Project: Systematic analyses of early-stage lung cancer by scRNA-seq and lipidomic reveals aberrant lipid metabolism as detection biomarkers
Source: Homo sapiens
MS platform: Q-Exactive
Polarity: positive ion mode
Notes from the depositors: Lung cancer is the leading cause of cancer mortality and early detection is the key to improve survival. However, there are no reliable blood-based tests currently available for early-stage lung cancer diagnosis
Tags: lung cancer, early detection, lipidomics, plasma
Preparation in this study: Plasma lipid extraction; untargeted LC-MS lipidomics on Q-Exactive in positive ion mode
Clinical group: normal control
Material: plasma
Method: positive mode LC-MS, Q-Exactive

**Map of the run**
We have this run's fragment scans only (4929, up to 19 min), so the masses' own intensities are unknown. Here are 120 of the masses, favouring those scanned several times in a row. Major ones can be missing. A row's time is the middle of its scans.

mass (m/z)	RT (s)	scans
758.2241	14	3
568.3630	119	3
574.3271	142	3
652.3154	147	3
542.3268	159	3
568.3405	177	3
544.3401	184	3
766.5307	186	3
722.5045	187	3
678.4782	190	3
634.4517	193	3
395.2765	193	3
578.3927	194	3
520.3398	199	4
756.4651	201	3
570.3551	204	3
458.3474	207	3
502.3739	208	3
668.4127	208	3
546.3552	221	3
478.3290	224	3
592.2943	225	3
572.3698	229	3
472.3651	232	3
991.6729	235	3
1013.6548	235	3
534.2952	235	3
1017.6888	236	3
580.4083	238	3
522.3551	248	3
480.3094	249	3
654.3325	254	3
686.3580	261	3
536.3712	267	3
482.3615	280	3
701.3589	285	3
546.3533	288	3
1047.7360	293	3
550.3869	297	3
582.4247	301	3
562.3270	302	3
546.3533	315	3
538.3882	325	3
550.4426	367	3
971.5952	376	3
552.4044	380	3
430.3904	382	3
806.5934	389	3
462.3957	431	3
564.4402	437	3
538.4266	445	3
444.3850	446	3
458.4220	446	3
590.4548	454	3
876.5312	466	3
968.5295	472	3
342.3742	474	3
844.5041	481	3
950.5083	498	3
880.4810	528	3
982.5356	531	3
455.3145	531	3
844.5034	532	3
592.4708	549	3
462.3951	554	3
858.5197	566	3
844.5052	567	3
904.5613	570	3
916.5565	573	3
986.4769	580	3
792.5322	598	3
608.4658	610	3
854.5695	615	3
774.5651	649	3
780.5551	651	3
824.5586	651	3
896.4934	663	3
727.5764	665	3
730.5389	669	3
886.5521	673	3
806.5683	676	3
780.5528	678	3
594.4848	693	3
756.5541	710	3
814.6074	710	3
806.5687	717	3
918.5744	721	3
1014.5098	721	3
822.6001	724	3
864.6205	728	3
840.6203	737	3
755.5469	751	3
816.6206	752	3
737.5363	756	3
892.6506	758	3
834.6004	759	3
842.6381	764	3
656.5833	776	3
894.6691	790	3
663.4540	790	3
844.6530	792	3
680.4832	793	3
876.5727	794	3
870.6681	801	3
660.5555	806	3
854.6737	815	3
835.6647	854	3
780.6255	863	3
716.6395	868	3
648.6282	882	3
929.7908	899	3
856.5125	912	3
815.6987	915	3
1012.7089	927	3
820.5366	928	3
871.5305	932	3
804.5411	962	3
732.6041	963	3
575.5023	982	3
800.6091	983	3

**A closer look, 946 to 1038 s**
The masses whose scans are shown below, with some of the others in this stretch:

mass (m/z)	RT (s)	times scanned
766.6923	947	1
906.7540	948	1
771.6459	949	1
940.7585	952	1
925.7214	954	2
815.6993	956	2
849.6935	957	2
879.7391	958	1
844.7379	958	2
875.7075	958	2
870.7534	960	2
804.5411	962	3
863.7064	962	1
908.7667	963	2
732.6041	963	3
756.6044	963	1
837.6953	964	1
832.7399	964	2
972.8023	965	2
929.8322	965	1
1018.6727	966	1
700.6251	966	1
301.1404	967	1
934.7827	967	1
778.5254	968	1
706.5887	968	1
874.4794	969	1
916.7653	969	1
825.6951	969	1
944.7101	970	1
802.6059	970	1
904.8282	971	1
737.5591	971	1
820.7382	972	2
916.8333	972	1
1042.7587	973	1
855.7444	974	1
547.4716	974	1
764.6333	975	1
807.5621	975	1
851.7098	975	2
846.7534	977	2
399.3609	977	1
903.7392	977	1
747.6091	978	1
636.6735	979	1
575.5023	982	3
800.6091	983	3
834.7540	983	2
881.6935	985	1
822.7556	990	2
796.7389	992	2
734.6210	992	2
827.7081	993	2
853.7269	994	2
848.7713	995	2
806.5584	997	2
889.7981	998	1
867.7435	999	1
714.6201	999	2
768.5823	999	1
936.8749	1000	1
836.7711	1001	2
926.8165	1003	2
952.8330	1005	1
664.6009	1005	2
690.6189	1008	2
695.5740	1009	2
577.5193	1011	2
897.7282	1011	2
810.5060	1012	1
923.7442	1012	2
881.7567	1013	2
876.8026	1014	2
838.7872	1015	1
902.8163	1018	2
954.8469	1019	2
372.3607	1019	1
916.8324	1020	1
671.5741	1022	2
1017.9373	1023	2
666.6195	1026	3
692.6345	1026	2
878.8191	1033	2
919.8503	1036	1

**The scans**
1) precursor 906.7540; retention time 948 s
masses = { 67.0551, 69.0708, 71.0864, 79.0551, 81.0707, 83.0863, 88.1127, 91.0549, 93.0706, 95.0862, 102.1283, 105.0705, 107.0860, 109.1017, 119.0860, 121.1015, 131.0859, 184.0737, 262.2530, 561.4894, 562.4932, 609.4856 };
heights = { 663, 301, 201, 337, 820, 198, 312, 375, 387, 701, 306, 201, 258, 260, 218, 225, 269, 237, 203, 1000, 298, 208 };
Composition C58H100NO6+; not identified further. (p = 0.99). Class: Glycerolipids.
Peak assignments:
  67.0551 C5H7+
  69.0708 C5H9+
  71.0864 C5H11+
  79.0551 C6H7+
  81.0707 C6H9+
  83.0863 C6H11+
  91.0549 C7H7+
  93.0706 C7H9+
  95.0862 C7H11+
  105.0705 C8H9+
  107.0860 C8H11+
  109.1017 C8H13+
  119.0860 C9H11+
  121.1015 C9H13+
  131.0859 C10H11+
  262.2530 C18H32N+
  561.4894 C36H65O4+

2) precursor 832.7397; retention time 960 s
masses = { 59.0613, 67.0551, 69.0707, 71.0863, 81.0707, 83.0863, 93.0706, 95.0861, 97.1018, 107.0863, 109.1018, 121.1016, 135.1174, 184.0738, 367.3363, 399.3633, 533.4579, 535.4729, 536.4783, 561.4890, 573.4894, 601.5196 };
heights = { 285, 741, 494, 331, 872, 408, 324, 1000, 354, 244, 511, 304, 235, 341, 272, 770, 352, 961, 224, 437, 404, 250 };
Lipid: TG 49:3 (C52H94O6, [M+NH4]+). Only the total of carbons and double bonds is known.
Peak assignments:
  67.0551 C5H7+
  69.0707 C5H9+
  71.0863 C5H11+
  81.0707 C6H9+
  83.0863 C6H11+
  93.0706 C7H9+
  95.0861 C7H11+
  97.1018 C7H13+
  107.0863 C8H11+
  109.1018 C8H13+
  121.1016 C9H13+
  135.1174 C10H15+
  367.3363 C27H43+
  399.3633 C28H47O+
  533.4579 C34H61O4+
  535.4729 C34H63O4+
  561.4890 C36H65O4+
  573.4894 C37H65O4+
  601.5196 C39H69O4+

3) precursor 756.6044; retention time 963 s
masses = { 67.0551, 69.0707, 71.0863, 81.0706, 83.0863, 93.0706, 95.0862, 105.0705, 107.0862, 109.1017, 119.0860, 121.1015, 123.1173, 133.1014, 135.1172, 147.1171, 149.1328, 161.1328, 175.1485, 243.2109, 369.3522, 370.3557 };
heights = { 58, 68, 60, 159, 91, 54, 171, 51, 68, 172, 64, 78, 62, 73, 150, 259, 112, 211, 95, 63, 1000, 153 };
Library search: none. Candidate ion formulas, none certain: C43H82NO9+, score 0.08. Fragments with one fitting formula: 109.1017 C8H13+, 107.0862 C8H11+, 105.0705 C8H9+, 95.0862 C7H11+, 93.0706 C7H9+, 83.0863 C6H11+, 81.0706 C6H9+, 71.0863 C5H11+, 69.0707 C5H9+, 67.0551 C5H7+.

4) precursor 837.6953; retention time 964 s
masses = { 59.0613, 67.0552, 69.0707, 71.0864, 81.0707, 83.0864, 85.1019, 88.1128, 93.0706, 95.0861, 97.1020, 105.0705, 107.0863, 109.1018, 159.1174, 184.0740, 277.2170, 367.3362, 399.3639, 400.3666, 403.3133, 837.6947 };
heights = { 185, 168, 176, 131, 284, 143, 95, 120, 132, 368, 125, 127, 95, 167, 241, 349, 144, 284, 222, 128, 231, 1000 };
Appears at about the same time as scan 2, and together they fit one molecule, C52H94O6, as [M+NH4]+ there and [M+Na]+ here. From this scan alone: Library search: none. Formula: undetermined. Fragments with one fitting formula: 109.1018 C8H13+, 107.0863 C8H11+, 105.0705 C8H9+, 97.1020 C7H13+, 95.0861 C7H11+, 93.0706 C7H9+, 88.1128 C5H14N+, 85.1019 C6H13+, 83.0864 C6H11+, 81.0707 C6H9+, 71.0864 C5H11+, 69.0707 C5H9+, 67.0552 C5H7+, 59.0613 C2H7N2+.

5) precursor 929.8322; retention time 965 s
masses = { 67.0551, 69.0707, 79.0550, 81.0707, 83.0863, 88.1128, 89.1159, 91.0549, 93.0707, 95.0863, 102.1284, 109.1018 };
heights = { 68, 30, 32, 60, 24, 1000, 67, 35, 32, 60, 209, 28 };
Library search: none. Formula: undetermined. Fragments with one fitting formula: 102.1284 C6H16N+, 95.0863 C7H11+, 88.1128 C5H14N+, 81.0707 C6H9+, 67.0551 C5H7+.

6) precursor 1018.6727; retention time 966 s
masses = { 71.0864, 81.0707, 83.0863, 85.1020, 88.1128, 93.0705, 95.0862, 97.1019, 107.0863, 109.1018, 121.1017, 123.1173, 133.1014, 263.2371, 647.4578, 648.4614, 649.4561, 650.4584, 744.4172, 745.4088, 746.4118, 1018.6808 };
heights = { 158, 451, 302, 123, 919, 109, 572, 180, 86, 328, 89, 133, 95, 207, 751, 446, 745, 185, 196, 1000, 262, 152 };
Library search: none. Formula: undetermined. Fragments with one fitting formula: 109.1018 C8H13+, 107.0863 C8H11+, 97.1019 C7H13+, 95.0862 C7H11+, 93.0705 C7H9+, 88.1128 C5H14N+, 85.1020 C6H13+, 83.0863 C6H11+, 81.0707 C6H9+, 71.0864 C5H11+.

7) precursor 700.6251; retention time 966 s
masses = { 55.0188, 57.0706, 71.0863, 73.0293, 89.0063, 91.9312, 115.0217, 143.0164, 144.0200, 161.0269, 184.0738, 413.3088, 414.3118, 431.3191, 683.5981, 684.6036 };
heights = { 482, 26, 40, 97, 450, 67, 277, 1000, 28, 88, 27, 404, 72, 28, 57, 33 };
Best ion formula, uncertain: C42H86NO4S+. (p = 0.58).
Ranked candidates for C42H82O4S [M+NH4]+:
  0.20 CC(C)CCCCCCCCCCCCCCCOC(=O)CCSCCC(=O)OCCCCCCCCCCCCCCCC(C)C
  0.11 octadecyl 3-(3-octadecoxy-3-oxopropyl)sulfanylpropanoate, CCCCCCCCCCCCCCCCCCOC(=O)CCSCCC(=O)OCCCCCCCCCCCCCCCCCC
  0.07 CCCCCCCCC(CCCCCCCC)COC(=O)CCSCCC(=O)OCC(CCCCCCCC)CCCCCCCC
  0.62 none of these
Peak assignments:
  55.0188 C3H3O+
  71.0863 C5H11+
  73.0293 C3H5O2+
  89.0063 C3H5OS+
  115.0217 C5H7OS+
  143.0164 C6H7O2S+
  161.0269 C6H9O3S+

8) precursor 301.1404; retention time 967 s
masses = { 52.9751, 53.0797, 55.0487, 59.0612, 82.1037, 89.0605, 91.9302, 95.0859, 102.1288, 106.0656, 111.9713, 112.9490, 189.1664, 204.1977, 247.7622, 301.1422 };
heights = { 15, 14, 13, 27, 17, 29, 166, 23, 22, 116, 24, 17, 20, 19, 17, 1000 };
Best ion formula, uncertain: C16H22NaO4+. This scan alone may not settle the call.

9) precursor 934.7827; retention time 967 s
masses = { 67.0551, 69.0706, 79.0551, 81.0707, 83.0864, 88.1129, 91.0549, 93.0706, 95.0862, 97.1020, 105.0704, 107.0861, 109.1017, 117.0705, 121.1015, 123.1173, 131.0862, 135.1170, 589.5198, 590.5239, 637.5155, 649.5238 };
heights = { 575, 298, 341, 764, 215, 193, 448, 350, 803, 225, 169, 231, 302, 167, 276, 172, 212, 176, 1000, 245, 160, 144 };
Composition C60H104NO6+; not identified further. (p = 0.98).
Peak assignments:
  67.0551 C5H7+
  69.0706 C5H9+
  79.0551 C6H7+
  81.0707 C6H9+
  83.0864 C6H11+
  91.0549 C7H7+
  93.0706 C7H9+
  95.0862 C7H11+
  97.1020 C7H13+
  105.0704 C8H9+
  107.0861 C8H11+
  109.1017 C8H13+
  117.0705 C9H9+
  121.1015 C9H13+
  123.1173 C9H15+
  131.0862 C10H11+
  135.1170 C10H15+
  589.5198 C38H69O4+
  649.5238 C43H69O4+

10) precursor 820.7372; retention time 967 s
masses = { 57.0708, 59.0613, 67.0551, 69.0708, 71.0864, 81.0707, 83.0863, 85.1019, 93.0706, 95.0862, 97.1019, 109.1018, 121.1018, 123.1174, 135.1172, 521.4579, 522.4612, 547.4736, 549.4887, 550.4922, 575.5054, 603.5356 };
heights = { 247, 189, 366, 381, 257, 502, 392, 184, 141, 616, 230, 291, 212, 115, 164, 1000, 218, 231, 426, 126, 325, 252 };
triacylglycerol; TG 48:2; C51H94O6; [M+NH4]+.
Peak assignments:
  57.0708 C4H9+
  67.0551 C5H7+
  69.0708 C5H9+
  71.0864 C5H11+
  81.0707 C6H9+
  83.0863 C6H11+
  85.1019 C6H13+
  93.0706 C7H9+
  95.0862 C7H11+
  97.1019 C7H13+
  109.1018 C8H13+
  121.1018 C9H13+
  123.1174 C9H15+
  135.1172 C10H15+
  521.4579 C33H61O4+
  547.4736 C35H63O4+
  549.4887 C35H65O4+
  575.5054 C37H67O4+
  603.5356 C39H71O4+

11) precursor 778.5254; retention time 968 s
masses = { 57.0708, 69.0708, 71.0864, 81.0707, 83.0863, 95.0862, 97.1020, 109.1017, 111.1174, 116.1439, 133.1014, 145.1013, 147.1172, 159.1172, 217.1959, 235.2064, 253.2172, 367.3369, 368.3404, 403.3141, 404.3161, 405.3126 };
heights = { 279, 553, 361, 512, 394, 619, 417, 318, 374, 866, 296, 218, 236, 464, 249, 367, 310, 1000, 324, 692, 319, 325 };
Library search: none. Formula: undetermined. Fragments with one fitting formula: 116.1439 C7H18N+, 111.1174 C8H15+, 109.1017 C8H13+, 97.1020 C7H13+, 95.0862 C7H11+, 83.0863 C6H11+, 81.0707 C6H9+, 71.0864 C5H11+, 69.0708 C5H9+, 57.0708 C4H9+.

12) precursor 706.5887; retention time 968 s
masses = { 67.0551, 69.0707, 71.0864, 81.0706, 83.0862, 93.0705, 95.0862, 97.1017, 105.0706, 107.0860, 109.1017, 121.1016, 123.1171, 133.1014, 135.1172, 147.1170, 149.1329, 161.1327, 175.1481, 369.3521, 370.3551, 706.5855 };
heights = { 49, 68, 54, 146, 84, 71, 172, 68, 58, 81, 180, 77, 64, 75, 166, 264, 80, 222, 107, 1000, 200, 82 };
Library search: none. Formula: undetermined. Fragments with one fitting formula: 109.1017 C8H13+, 107.0860 C8H11+, 105.0706 C8H9+, 97.1017 C7H13+, 95.0862 C7H11+, 93.0705 C7H9+, 83.0862 C6H11+, 81.0706 C6H9+, 71.0864 C5H11+, 69.0707 C5H9+.

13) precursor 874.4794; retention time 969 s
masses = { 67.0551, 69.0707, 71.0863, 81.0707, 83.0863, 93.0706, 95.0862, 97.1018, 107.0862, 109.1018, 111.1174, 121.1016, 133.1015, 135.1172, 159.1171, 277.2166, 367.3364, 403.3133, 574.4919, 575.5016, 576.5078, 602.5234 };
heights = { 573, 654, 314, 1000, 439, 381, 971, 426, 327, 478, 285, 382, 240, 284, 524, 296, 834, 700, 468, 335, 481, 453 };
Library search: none. Formula: undetermined. Fragments with one fitting formula: 111.1174 C8H15+, 109.1018 C8H13+, 107.0862 C8H11+, 97.1018 C7H13+, 95.0862 C7H11+, 93.0706 C7H9+, 83.0863 C6H11+, 81.0707 C6H9+, 71.0863 C5H11+, 69.0707 C5H9+, 67.0551 C5H7+.

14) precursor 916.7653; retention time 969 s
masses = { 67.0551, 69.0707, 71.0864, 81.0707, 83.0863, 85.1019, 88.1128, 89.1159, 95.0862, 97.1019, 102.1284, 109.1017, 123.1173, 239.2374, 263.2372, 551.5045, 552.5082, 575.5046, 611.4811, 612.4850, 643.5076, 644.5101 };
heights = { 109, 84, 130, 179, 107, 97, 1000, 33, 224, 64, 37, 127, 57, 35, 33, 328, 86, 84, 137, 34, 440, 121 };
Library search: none. Formula: undetermined. Fragments with one fitting formula: 109.1017 C8H13+, 97.1019 C7H13+, 95.0862 C7H11+, 88.1128 C5H14N+, 85.1019 C6H13+, 83.0863 C6H11+, 81.0707 C6H9+, 71.0864 C5H11+, 69.0707 C5H9+, 67.0551 C5H7+.

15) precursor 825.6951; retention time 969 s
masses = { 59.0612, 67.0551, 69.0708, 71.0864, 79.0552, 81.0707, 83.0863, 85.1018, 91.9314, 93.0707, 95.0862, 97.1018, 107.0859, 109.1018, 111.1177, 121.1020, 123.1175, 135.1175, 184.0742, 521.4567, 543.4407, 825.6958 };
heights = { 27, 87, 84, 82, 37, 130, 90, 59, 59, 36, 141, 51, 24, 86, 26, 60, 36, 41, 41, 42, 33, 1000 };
Appears at about the same time as scan 10, and the two masses fit one molecule, C51H94O6, as [M+NH4]+ there and [M+Na]+ here. That would make the ion C51H94NaO6+.
Peak assignments:
  67.0551 C5H7+
  69.0708 C5H9+
  71.0864 C5H11+
  79.0552 C6H7+
  81.0707 C6H9+
  83.0863 C6H11+
  85.1018 C6H13+
  93.0707 C7H9+
  95.0862 C7H11+
  97.1018 C7H13+
  107.0859 C8H11+
  109.1018 C8H13+
  111.1177 C8H15+
  121.1020 C9H13+
  123.1175 C9H15+
  135.1175 C10H15+
  825.6958 precursor

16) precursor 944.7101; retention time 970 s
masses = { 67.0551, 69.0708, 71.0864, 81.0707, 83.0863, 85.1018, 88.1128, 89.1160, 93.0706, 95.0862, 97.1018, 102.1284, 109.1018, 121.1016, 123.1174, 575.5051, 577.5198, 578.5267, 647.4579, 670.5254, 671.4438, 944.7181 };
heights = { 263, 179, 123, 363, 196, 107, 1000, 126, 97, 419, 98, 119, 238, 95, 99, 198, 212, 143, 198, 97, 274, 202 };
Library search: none. Formula: undetermined. Fragments with one fitting formula: 109.1018 C8H13+, 102.1284 C6H16N+, 97.1018 C7H13+, 95.0862 C7H11+, 93.0706 C7H9+, 88.1128 C5H14N+, 85.1018 C6H13+, 83.0863 C6H11+, 81.0707 C6H9+, 71.0864 C5H11+, 69.0708 C5H9+, 67.0551 C5H7+.

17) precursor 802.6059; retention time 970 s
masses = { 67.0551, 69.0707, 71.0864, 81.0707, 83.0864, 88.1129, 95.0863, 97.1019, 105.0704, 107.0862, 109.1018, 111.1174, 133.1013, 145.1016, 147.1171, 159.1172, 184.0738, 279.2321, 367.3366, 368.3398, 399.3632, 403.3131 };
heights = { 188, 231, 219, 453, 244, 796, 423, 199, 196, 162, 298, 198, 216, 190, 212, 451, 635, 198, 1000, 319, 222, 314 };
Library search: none. Formula: undetermined. Fragments with one fitting formula: 111.1174 C8H15+, 109.1018 C8H13+, 107.0862 C8H11+, 105.0704 C8H9+, 97.1019 C7H13+, 95.0863 C7H11+, 88.1129 C5H14N+, 83.0864 C6H11+, 81.0707 C6H9+, 71.0864 C5H11+, 69.0707 C5H9+, 67.0551 C5H7+.

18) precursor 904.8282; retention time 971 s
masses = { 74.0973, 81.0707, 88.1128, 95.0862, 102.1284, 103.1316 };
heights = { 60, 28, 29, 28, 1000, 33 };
Best ion formula, uncertain: C57H110NO6+. (p = 0.86)

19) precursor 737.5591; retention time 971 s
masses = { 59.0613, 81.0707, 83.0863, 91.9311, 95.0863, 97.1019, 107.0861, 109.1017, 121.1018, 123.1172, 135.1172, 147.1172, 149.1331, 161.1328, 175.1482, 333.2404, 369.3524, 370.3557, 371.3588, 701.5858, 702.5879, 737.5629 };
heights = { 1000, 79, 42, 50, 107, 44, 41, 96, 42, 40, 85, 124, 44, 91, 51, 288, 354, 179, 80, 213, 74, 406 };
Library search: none. Formula: undetermined. Losses from the precursor: HCl to 701.5858. Fragments with one fitting formula: 109.1017 C8H13+, 95.0863 C7H11+, 81.0707 C6H9+, 59.0613 C2H7N2+.

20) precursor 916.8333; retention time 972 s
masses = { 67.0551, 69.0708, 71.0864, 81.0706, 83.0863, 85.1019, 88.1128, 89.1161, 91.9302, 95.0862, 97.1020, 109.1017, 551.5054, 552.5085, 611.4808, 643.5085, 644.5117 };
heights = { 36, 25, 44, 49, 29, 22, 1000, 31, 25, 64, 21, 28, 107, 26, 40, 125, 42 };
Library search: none. Formula: undetermined. Fragments with one fitting formula: 95.0862 C7H11+, 88.1128 C5H14N+.

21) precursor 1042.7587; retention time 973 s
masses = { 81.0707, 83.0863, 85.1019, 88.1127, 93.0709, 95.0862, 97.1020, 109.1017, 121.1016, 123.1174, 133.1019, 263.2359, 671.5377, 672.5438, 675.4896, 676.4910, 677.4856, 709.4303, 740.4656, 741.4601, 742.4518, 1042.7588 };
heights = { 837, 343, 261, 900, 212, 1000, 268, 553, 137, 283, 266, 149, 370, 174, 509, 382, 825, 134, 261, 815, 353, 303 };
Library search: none. Formula: undetermined. Fragments with one fitting formula: 133.1019 C10H13+, 109.1017 C8H13+, 97.1020 C7H13+, 95.0862 C7H11+, 93.0709 C7H9+, 88.1127 C5H14N+, 85.1019 C6H13+, 83.0863 C6H11+, 81.0707 C6H9+.

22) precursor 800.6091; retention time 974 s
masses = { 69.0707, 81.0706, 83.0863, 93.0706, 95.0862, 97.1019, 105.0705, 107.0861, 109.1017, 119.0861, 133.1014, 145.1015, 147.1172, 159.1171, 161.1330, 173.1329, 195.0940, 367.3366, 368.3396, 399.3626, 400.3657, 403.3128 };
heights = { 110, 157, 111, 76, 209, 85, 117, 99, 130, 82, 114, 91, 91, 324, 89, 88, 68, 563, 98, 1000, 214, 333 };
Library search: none. Formula: undetermined. Fragments with one fitting formula: 109.1017 C8H13+, 107.0861 C8H11+, 105.0705 C8H9+, 97.1019 C7H13+, 95.0862 C7H11+, 93.0706 C7H9+, 83.0863 C6H11+, 81.0706 C6H9+, 69.0707 C5H9+.

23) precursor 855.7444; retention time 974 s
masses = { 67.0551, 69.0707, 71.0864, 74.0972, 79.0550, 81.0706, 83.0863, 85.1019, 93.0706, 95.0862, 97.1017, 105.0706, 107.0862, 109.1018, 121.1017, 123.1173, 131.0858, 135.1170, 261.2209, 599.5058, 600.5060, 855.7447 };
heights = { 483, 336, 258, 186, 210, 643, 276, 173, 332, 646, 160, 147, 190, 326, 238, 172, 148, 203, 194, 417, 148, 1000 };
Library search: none. Formula: undetermined. Fragments with one fitting formula: 109.1018 C8H13+, 107.0862 C8H11+, 105.0706 C8H9+, 97.1017 C7H13+, 95.0862 C7H11+, 93.0706 C7H9+, 85.1019 C6H13+, 83.0863 C6H11+, 81.0706 C6H9+, 79.0550 C6H7+, 74.0972 C4H12N+, 71.0864 C5H11+, 69.0707 C5H9+, 67.0551 C5H7+.

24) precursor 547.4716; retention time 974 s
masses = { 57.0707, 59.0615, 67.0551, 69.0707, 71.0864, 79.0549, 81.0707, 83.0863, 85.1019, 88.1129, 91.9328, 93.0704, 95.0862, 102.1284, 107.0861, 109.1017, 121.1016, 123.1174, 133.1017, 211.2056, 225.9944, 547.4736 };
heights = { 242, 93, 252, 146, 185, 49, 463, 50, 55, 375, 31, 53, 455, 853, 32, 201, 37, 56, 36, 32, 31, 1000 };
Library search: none. Formula: undetermined. Fragments with one fitting formula: 123.1174 C9H15+, 109.1017 C8H13+, 102.1284 C6H16N+, 95.0862 C7H11+, 93.0704 C7H9+, 88.1129 C5H14N+, 85.1019 C6H13+, 83.0863 C6H11+, 81.0707 C6H9+, 79.0549 C6H7+, 71.0864 C5H11+, 69.0707 C5H9+, 67.0551 C5H7+, 59.0615 C2H7N2+, 57.0707 C4H9+.

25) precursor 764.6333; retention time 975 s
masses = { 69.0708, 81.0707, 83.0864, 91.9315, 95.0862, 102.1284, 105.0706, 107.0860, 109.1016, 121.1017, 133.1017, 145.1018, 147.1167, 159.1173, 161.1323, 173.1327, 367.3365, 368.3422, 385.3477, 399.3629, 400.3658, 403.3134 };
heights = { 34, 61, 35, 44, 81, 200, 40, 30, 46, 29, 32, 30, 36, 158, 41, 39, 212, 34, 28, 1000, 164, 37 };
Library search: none. Formula: undetermined. Fragments with one fitting formula: 102.1284 C6H16N+, 95.0862 C7H11+, 81.0707 C6H9+.

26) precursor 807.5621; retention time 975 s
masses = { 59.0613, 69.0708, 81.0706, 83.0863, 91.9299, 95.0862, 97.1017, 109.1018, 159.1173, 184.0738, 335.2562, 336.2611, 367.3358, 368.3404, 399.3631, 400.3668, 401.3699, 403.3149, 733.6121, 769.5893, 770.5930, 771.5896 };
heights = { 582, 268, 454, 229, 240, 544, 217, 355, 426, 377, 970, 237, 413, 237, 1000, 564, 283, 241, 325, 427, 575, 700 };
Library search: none. Formula: undetermined. Losses from the precursor: HCl to 771.5896. Fragments with one fitting formula: 109.1018 C8H13+, 97.1017 C7H13+, 95.0862 C7H11+, 83.0863 C6H11+, 81.0706 C6H9+, 69.0708 C5H9+, 59.0613 C2H7N2+.

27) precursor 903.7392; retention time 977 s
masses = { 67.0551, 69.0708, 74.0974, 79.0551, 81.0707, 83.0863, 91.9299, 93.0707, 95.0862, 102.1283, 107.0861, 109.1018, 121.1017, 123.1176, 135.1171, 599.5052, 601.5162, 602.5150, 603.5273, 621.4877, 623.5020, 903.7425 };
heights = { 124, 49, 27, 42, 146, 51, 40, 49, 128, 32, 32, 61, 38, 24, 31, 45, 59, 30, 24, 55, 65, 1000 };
Ion C57H100NaO6+, likely [M+Na]+ of C57H100O6; structure open. (p = 0.89). Class: Glycerolipids.
Peak assignments:
  67.0551 C5H7+
  69.0708 C5H9+
  79.0551 C6H7+
  81.0707 C6H9+
  83.0863 C6H11+
  93.0707 C7H9+
  95.0862 C7H11+
  107.0861 C8H11+
  109.1018 C8H13+
  121.1017 C9H13+
  123.1176 C9H15+
  135.1171 C10H15+
  601.5162 C37H70NaO4+
  903.7425 precursor

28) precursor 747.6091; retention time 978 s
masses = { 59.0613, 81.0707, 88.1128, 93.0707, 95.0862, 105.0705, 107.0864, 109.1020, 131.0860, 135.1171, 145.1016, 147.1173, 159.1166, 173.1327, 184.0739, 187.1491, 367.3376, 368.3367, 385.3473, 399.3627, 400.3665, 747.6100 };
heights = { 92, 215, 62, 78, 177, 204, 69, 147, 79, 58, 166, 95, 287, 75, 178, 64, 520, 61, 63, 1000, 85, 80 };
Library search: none. Candidate ion formulas, none certain: C41H83N2O9+, score 0.13. Fragments with one fitting formula: 109.1020 C8H13+, 107.0864 C8H11+, 105.0705 C8H9+, 95.0862 C7H11+, 93.0707 C7H9+, 88.1128 C5H14N+, 81.0707 C6H9+, 59.0613 C2H7N2+.

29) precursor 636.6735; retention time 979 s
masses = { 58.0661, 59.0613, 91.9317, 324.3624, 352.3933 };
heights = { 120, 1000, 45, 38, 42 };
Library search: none. Candidate ion formulas, none certain: C41H86N3O+, score 0.17. Fragments with one fitting formula: 59.0613 C2H7N2+, 58.0661 C3H8N+.

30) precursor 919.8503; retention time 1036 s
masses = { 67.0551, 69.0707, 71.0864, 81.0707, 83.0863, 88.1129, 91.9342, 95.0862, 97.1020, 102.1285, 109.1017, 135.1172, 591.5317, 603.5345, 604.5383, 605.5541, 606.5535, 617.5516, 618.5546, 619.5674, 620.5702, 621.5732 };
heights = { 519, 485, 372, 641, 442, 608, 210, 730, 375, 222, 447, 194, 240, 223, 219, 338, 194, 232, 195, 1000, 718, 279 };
Best ion formula, uncertain: C57H111N2O6+. Another ion of the same compound would help confirm this. (p = 0.79).
Peak assignments:
  67.0551 C5H7+
  69.0707 C5H9+
  71.0864 C5H11+
  81.0707 C6H9+
  83.0863 C6H11+
  88.1129 C5H14N+
  95.0862 C7H11+
  97.1020 C7H13+
  102.1285 C6H16N+
  109.1017 C8H13+
  135.1172 C10H15+
  591.5317 C33H71N2O6+
  604.5383 C38H70NO4+
  606.5535 C38H72NO4+
  618.5546 C39H72NO4+
  620.5702 C39H74NO4+

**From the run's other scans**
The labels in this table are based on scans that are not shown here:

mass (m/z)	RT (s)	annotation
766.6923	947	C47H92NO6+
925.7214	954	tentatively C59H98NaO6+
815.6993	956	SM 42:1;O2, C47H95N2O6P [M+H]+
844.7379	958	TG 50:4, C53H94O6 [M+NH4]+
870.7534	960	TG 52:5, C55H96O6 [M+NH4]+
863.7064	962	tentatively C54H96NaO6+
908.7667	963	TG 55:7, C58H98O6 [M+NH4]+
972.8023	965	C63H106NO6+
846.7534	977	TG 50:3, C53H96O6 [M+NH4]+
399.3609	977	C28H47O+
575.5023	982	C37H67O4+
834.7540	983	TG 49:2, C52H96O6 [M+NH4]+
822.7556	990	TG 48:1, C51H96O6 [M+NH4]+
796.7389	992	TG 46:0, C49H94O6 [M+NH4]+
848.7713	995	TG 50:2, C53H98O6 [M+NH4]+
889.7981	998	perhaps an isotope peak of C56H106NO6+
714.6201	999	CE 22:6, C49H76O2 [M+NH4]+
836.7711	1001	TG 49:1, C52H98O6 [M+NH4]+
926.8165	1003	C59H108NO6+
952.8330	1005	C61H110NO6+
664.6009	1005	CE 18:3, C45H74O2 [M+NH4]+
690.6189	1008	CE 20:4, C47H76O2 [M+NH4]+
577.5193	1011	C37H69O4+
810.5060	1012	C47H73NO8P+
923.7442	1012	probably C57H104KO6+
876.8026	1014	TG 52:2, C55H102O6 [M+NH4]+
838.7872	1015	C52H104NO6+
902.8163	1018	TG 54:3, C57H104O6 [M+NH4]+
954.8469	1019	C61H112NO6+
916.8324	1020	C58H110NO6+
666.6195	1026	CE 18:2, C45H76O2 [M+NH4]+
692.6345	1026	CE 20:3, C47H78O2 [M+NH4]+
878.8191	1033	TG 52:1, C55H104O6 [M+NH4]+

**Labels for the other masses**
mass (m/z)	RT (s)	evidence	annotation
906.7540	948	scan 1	C58H100NO6+
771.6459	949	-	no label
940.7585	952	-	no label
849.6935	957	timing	probably [M+Na]+ of the molecule that gives 844.7379 (TG 50:4)
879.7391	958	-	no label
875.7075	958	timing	probably [M+Na]+ of the molecule that gives 870.7534 (TG 52:5)
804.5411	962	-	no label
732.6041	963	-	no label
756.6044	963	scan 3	no label
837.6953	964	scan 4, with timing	probably [M+Na]+ of the molecule that gives 832.7399 (TG 49:3)
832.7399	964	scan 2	TG 49:3, C52H94O6 [M+NH4]+
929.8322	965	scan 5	no label
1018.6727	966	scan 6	no label
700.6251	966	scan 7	tentatively C42H86NO4S+
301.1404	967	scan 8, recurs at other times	tentatively C16H22NaO4+ (perhaps background, or a peak's tail)
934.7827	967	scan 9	C60H104NO6+
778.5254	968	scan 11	no label
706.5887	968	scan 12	no label
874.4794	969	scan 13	no label
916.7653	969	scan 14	no label
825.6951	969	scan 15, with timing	probably [M+Na]+ of the molecule that gives 820.7382 (TG 48:2)
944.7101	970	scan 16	no label
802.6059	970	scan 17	no label
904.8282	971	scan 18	tentatively C57H110NO6+
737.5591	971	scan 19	no label
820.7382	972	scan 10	TG 48:2, C51H94O6 [M+NH4]+
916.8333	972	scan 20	no label
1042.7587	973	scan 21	no label
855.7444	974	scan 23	no label
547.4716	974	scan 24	no label
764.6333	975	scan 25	no label
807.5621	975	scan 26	no label
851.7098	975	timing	probably [M+Na]+ of the molecule that gives 846.7534 (TG 50:3)
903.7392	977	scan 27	probably C57H100O6 [M+Na]+
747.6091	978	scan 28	no label
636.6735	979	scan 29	no label
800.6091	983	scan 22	no label
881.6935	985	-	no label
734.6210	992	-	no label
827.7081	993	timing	probably [M+Na]+ of the molecule that gives 822.7556 (TG 48:1)
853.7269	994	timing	probably [M+Na]+ of the molecule that gives 848.7713 (TG 50:2)
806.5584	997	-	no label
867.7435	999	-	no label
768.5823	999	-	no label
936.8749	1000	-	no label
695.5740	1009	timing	probably [M+Na]+ of the molecule that gives 690.6189 (CE 20:4)
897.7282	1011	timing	probably [M+K]+ of the molecule that gives 876.8026 (TG 52:2)
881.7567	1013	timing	probably [M+Na]+ of the molecule that gives 876.8026 (TG 52:2)
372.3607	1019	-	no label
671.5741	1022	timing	probably [M+Na]+ of the molecule that gives 666.6195 (CE 18:2)
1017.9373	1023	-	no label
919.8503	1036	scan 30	tentatively C57H111N2O6+

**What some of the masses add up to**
- At 958 s, 2 masses probably come from one molecule, TG 50:4 (C53H94O6): 844.7379 [M+NH4]+ and 849.6935 [M+Na]+.
- At 960 s, 2 masses probably come from one molecule, TG 52:5 (C55H96O6): 870.7534 [M+NH4]+ and 875.7075 [M+Na]+.
- At 964 s, 2 masses probably come from one molecule, TG 49:3 (C52H94O6): 832.7399 [M+NH4]+ and 837.6953 [M+Na]+.
- At 972 s, 2 masses probably come from one molecule, TG 48:2 (C51H94O6): 820.7382 [M+NH4]+ and 825.6951 [M+Na]+.
- At 977 s, 2 masses probably come from one molecule, TG 50:3 (C53H96O6): 846.7534 [M+NH4]+ and 851.7098 [M+Na]+.
- At 990 s, 2 masses probably come from one molecule, TG 48:1 (C51H96O6): 822.7556 [M+NH4]+ and 827.7081 [M+Na]+.
- At 995 s, 2 masses probably come from one molecule, TG 50:2 (C53H98O6): 848.7713 [M+NH4]+ and 853.7269 [M+Na]+.
- At 1008 s, 2 masses probably come from one molecule, CE 20:4 (C47H76O2): 690.6189 [M+NH4]+ and 695.5740 [M+Na]+.
- At 1014 s, 3 masses probably come from one molecule, TG 52:2 (C55H102O6): 876.8026 [M+NH4]+, 881.7567 [M+Na]+ and 897.7282 [M+K]+.
- At 1026 s, 2 masses probably come from one molecule, CE 18:2 (C45H76O2): 666.6195 [M+NH4]+ and 671.5741 [M+Na]+.